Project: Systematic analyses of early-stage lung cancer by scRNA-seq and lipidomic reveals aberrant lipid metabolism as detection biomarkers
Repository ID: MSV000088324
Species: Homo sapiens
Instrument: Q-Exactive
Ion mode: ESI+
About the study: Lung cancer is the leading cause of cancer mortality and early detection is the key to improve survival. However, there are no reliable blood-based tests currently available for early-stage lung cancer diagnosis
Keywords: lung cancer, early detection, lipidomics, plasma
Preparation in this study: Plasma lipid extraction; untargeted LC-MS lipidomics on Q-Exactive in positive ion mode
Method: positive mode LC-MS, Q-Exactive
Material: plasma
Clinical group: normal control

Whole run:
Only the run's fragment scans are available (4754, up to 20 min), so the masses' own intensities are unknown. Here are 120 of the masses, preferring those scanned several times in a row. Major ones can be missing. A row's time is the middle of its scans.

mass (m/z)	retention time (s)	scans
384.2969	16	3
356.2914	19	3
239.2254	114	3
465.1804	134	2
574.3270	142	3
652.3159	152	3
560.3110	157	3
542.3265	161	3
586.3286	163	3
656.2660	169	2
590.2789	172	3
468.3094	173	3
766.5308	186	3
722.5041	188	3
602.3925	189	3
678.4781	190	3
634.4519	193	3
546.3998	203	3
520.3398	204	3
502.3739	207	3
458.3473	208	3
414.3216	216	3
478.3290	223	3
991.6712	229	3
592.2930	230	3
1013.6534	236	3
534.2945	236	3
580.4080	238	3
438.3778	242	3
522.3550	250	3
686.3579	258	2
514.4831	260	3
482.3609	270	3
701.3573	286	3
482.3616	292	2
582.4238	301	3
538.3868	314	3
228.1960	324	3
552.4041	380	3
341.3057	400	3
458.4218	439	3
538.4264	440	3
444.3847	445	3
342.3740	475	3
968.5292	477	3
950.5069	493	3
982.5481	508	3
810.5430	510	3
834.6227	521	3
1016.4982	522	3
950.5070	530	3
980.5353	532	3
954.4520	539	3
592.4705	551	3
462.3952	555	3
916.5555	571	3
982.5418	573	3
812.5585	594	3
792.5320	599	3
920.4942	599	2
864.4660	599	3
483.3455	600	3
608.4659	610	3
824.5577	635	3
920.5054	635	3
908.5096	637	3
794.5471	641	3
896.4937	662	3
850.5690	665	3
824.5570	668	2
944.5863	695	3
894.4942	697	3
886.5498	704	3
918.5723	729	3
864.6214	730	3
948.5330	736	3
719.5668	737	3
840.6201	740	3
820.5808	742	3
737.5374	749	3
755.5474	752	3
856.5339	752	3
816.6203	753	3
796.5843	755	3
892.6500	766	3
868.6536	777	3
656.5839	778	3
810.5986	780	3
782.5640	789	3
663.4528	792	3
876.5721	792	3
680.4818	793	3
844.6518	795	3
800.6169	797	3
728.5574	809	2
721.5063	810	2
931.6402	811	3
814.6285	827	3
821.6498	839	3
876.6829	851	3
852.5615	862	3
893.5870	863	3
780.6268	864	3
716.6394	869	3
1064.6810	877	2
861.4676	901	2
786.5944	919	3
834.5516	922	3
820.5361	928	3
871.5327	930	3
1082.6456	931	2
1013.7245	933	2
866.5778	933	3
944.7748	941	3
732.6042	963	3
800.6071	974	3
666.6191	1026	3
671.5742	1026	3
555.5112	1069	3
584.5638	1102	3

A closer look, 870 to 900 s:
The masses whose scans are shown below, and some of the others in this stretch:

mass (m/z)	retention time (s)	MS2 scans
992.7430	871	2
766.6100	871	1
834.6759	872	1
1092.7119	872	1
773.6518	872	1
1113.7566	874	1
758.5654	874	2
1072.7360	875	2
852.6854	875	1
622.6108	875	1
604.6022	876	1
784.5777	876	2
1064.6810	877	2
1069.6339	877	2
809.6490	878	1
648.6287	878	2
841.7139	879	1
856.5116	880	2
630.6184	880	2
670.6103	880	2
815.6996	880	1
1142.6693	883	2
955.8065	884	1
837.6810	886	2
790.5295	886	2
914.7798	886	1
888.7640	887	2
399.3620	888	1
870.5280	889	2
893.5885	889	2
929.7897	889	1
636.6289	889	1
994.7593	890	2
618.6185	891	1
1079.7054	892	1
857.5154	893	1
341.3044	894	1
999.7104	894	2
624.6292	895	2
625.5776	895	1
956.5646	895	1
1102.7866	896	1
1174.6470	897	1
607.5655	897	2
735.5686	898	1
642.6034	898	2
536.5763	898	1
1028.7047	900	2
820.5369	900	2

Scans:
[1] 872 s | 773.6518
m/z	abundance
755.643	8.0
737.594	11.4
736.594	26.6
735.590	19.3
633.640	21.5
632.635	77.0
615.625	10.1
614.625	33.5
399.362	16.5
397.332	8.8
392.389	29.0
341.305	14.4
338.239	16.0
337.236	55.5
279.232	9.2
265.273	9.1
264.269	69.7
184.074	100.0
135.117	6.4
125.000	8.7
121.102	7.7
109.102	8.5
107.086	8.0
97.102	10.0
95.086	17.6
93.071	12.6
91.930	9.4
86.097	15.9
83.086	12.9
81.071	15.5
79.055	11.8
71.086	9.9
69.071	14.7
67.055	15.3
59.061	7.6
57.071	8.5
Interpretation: Composition C44H90N2O6P+; not identified further.

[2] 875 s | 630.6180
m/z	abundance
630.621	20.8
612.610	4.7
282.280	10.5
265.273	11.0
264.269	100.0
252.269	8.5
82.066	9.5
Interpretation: Composition C42H80NO2+; not identified further. Likely class: Sphingolipids.

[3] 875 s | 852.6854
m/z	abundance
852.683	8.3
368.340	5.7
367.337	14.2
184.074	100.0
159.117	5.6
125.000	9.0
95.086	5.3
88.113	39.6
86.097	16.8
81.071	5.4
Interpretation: Level 3: PC O-42:4 | C50H94NO7P | [M+H]+.

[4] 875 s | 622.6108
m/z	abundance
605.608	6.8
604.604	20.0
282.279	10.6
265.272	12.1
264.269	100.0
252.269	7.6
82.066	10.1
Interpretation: Fragments are those of a ceramide. Mass fits Cer 18:1;O2/22:0, C40H79NO3, as [M+H]+.

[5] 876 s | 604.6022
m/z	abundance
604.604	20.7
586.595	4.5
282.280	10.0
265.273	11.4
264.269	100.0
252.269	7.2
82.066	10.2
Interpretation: Comes out with scan 4, and together they fit one molecule, C40H79NO3, as [M+H]+ there and [M+H-H2O]+ here. That would make the ion C40H78NO2+.

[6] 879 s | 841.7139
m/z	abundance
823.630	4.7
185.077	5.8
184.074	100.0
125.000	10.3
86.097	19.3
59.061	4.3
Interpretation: [M+H]+ of SM 44:2;O2, C49H97N2O6P (rule-based lipid annotation).

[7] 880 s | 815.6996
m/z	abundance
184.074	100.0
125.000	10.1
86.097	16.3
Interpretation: [M+H]+ of SM 42:1;O2, C47H95N2O6P (rule-based lipid annotation).

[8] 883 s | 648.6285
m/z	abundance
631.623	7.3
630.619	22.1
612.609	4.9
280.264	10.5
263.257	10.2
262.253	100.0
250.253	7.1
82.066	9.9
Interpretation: Ion C42H82NO3+, likely [M+H]+ of C42H81NO3; structure open.

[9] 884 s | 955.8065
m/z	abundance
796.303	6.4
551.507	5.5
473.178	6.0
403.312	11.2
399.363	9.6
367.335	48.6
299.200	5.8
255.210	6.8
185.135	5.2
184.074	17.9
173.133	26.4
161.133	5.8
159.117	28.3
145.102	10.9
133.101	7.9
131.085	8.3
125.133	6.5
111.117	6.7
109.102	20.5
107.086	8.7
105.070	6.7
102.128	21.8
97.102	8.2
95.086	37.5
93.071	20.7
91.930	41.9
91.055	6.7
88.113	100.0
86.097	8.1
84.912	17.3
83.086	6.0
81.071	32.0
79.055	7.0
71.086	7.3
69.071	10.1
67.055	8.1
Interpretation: Composition C59H107N2O7+; not identified further. This ion alone may not settle the call.

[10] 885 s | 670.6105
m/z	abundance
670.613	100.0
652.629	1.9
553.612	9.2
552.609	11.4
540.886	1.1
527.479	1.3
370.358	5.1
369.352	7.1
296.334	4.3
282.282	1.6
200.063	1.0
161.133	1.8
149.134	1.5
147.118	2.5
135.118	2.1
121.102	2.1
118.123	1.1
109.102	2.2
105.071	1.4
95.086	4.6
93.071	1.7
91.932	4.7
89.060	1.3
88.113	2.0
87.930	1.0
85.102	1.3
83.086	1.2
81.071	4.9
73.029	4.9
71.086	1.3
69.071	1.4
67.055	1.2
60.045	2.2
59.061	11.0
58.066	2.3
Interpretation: Appears at about the same time as scan 8, and together they fit one molecule, C42H81NO3, as [M+H]+ there and [M+Na]+ here. Lipid Cer 42:2;O2 (C42H81NO3, [M+Na]+); chains and positions are not fixed. This ion alone may not settle the call.

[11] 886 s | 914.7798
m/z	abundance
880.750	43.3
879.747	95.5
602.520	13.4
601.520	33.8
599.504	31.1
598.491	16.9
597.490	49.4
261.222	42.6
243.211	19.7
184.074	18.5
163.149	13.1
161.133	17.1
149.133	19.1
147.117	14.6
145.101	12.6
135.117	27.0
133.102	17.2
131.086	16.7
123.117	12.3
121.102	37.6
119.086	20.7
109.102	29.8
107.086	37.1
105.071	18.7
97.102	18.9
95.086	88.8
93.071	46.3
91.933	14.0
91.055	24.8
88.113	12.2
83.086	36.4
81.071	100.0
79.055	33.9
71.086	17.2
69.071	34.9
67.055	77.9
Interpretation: Composition C57H104NO7+; not identified further. Likely class: Glycerolipids.

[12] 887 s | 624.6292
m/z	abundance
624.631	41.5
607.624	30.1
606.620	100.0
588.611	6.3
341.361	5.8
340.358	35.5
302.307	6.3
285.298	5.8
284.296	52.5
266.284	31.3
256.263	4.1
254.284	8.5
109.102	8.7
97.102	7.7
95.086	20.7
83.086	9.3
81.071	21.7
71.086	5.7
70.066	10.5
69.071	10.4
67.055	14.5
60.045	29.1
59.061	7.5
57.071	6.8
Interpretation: C40H81NO3, [M+H]+: Cer 40:0;O2 or an isomer (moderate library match). Compound class: ceramide.

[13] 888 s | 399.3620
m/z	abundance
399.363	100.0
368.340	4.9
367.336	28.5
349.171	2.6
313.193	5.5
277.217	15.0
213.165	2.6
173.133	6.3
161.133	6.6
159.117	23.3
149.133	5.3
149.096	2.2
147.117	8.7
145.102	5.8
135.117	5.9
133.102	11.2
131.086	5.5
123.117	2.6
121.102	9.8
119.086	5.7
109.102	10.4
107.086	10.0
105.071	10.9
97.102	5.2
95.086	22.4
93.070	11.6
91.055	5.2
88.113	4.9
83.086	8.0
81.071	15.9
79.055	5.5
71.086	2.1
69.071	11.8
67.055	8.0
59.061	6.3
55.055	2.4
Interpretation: Composition C28H47O+; not identified further. Likely class: Steroids and steroid derivatives.
Possible structures for C28H46O [M+H]+ (probability):
- 0.25 COC1CCC2(C)C(=CC=C3C2CCC2(C)C3CCC2C(C)CCCC(C)C)C1
- 0.06 C=C1CCC(OC)CC1=CC=C1CCCC2(C)C1CCC2C(C)CCCC(C)C
- 0.04 COC1CC2C3CCC(C(C)CC=CC(C)C)C3(C)CCC2C2(C)CCC3CC312
- 0.65 other

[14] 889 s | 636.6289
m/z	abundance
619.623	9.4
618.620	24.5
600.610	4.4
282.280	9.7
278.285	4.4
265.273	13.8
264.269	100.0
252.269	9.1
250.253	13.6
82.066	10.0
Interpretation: [M+H]+ of Cer 18:1;O2/23:0, C41H81NO3 (rule-based lipid annotation).

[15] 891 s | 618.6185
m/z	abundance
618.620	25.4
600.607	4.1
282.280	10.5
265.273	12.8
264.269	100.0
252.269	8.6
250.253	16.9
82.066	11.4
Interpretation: Elutes with scan 14, and together they fit one molecule, C41H81NO3, as [M+H]+ there and [M+H-H2O]+ here. That would make the ion C41H80NO2+.

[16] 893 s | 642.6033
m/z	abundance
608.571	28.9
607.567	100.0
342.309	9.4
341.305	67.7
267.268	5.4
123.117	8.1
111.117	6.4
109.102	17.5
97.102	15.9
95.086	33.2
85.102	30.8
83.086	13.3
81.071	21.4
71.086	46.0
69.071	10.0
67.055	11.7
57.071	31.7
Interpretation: DG 18:0_18:0, C39H76O5, [M+NH4]+; diacylglycerol by its class-specific fragments.

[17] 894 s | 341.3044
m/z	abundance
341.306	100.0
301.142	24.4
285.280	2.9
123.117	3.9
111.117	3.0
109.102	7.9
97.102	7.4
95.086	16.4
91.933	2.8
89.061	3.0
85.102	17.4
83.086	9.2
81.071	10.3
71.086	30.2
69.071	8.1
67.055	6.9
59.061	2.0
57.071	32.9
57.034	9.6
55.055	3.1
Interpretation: Composition C21H41O3+; not identified further. Likely class: Glycerolipids. Possibly formed in the source.

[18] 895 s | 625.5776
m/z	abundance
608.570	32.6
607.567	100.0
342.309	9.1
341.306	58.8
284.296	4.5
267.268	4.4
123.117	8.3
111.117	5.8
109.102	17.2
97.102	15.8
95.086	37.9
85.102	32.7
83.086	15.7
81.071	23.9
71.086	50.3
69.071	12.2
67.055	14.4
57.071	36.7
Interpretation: Comes out with scan 16, and the two masses fit one molecule, C39H76O5, as [M+NH4]+ there and [M+H]+ here. C39H76O5, [M+H]+: DG 18:0_18:0 or an isomer (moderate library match). Branching and the place of the chain on the backbone are not determined. Belongs to diacylglycerol.

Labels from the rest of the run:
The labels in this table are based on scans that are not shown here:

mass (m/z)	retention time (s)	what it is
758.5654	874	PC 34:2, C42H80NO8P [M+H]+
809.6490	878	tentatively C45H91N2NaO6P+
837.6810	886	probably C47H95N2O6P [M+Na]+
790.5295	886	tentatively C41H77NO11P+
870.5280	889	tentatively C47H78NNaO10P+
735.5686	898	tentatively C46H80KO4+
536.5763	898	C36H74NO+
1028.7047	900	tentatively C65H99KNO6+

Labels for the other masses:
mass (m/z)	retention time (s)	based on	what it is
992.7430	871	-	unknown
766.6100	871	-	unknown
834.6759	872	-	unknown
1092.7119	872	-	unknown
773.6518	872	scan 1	C44H90N2O6P+
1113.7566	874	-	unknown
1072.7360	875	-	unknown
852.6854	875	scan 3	PC O-42:4, C50H94NO7P [M+H]+
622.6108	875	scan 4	Cer 18:1;O2/22:0, C40H79NO3 [M+H]+
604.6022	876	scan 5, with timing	probably [M+H-H2O]+ of the molecule that gives 622.6108 (Cer 18:1;O2/22:0)
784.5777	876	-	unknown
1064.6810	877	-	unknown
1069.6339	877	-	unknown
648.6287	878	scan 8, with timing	probably [M+H]+ of the molecule that gives 670.6103 (likely Cer 42:2;O2)
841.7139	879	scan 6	SM 44:2;O2, C49H97N2O6P [M+H]+
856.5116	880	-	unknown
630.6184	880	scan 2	C42H80NO2+
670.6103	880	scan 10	likely Cer 42:2;O2, C42H81NO3 [M+Na]+
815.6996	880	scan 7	SM 42:1;O2, C47H95N2O6P [M+H]+
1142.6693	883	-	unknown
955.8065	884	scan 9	probably C59H107N2O7+
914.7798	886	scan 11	C57H104NO7+
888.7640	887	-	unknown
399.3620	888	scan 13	C28H47O+
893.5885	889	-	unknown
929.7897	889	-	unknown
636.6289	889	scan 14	Cer 18:1;O2/23:0, C41H81NO3 [M+H]+
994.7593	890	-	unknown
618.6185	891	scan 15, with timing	probably [M+H-H2O]+ of the molecule that gives 636.6289 (Cer 18:1;O2/23:0)
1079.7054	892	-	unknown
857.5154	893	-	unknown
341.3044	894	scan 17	C21H41O3+
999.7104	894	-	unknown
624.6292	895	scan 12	tentatively Cer 40:0;O2 or an isomer, C40H81NO3 [M+H]+
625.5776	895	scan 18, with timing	probably [M+H]+ of the molecule that gives 642.6034 (DG 18:0_18:0)
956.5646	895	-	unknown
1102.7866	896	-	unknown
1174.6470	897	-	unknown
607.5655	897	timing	probably [M+H-H2O]+ of the molecule that gives 642.6034 (DG 18:0_18:0)
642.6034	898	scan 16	DG 18:0_18:0, C39H76O5 [M+NH4]+
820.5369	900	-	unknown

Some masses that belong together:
- At 875 s, 2 masses probably come from one molecule, Cer 18:1;O2/22:0 (C40H79NO3): 622.6108 [M+H]+ and 604.6022 [M+H-H2O]+.
- At 880 s, 2 masses probably come from one molecule, likely Cer 42:2;O2 (C42H81NO3): 670.6103 [M+Na]+ and 648.6287 [M+H]+.
- At 889 s, 2 masses probably come from one molecule, Cer 18:1;O2/23:0 (C41H81NO3): 636.6289 [M+H]+ and 618.6185 [M+H-H2O]+.
- At 898 s, 3 masses probably come from one molecule, DG 18:0_18:0 (C39H76O5): 642.6034 [M+NH4]+, 625.5776 [M+H]+ and 607.5655 [M+H-H2O]+.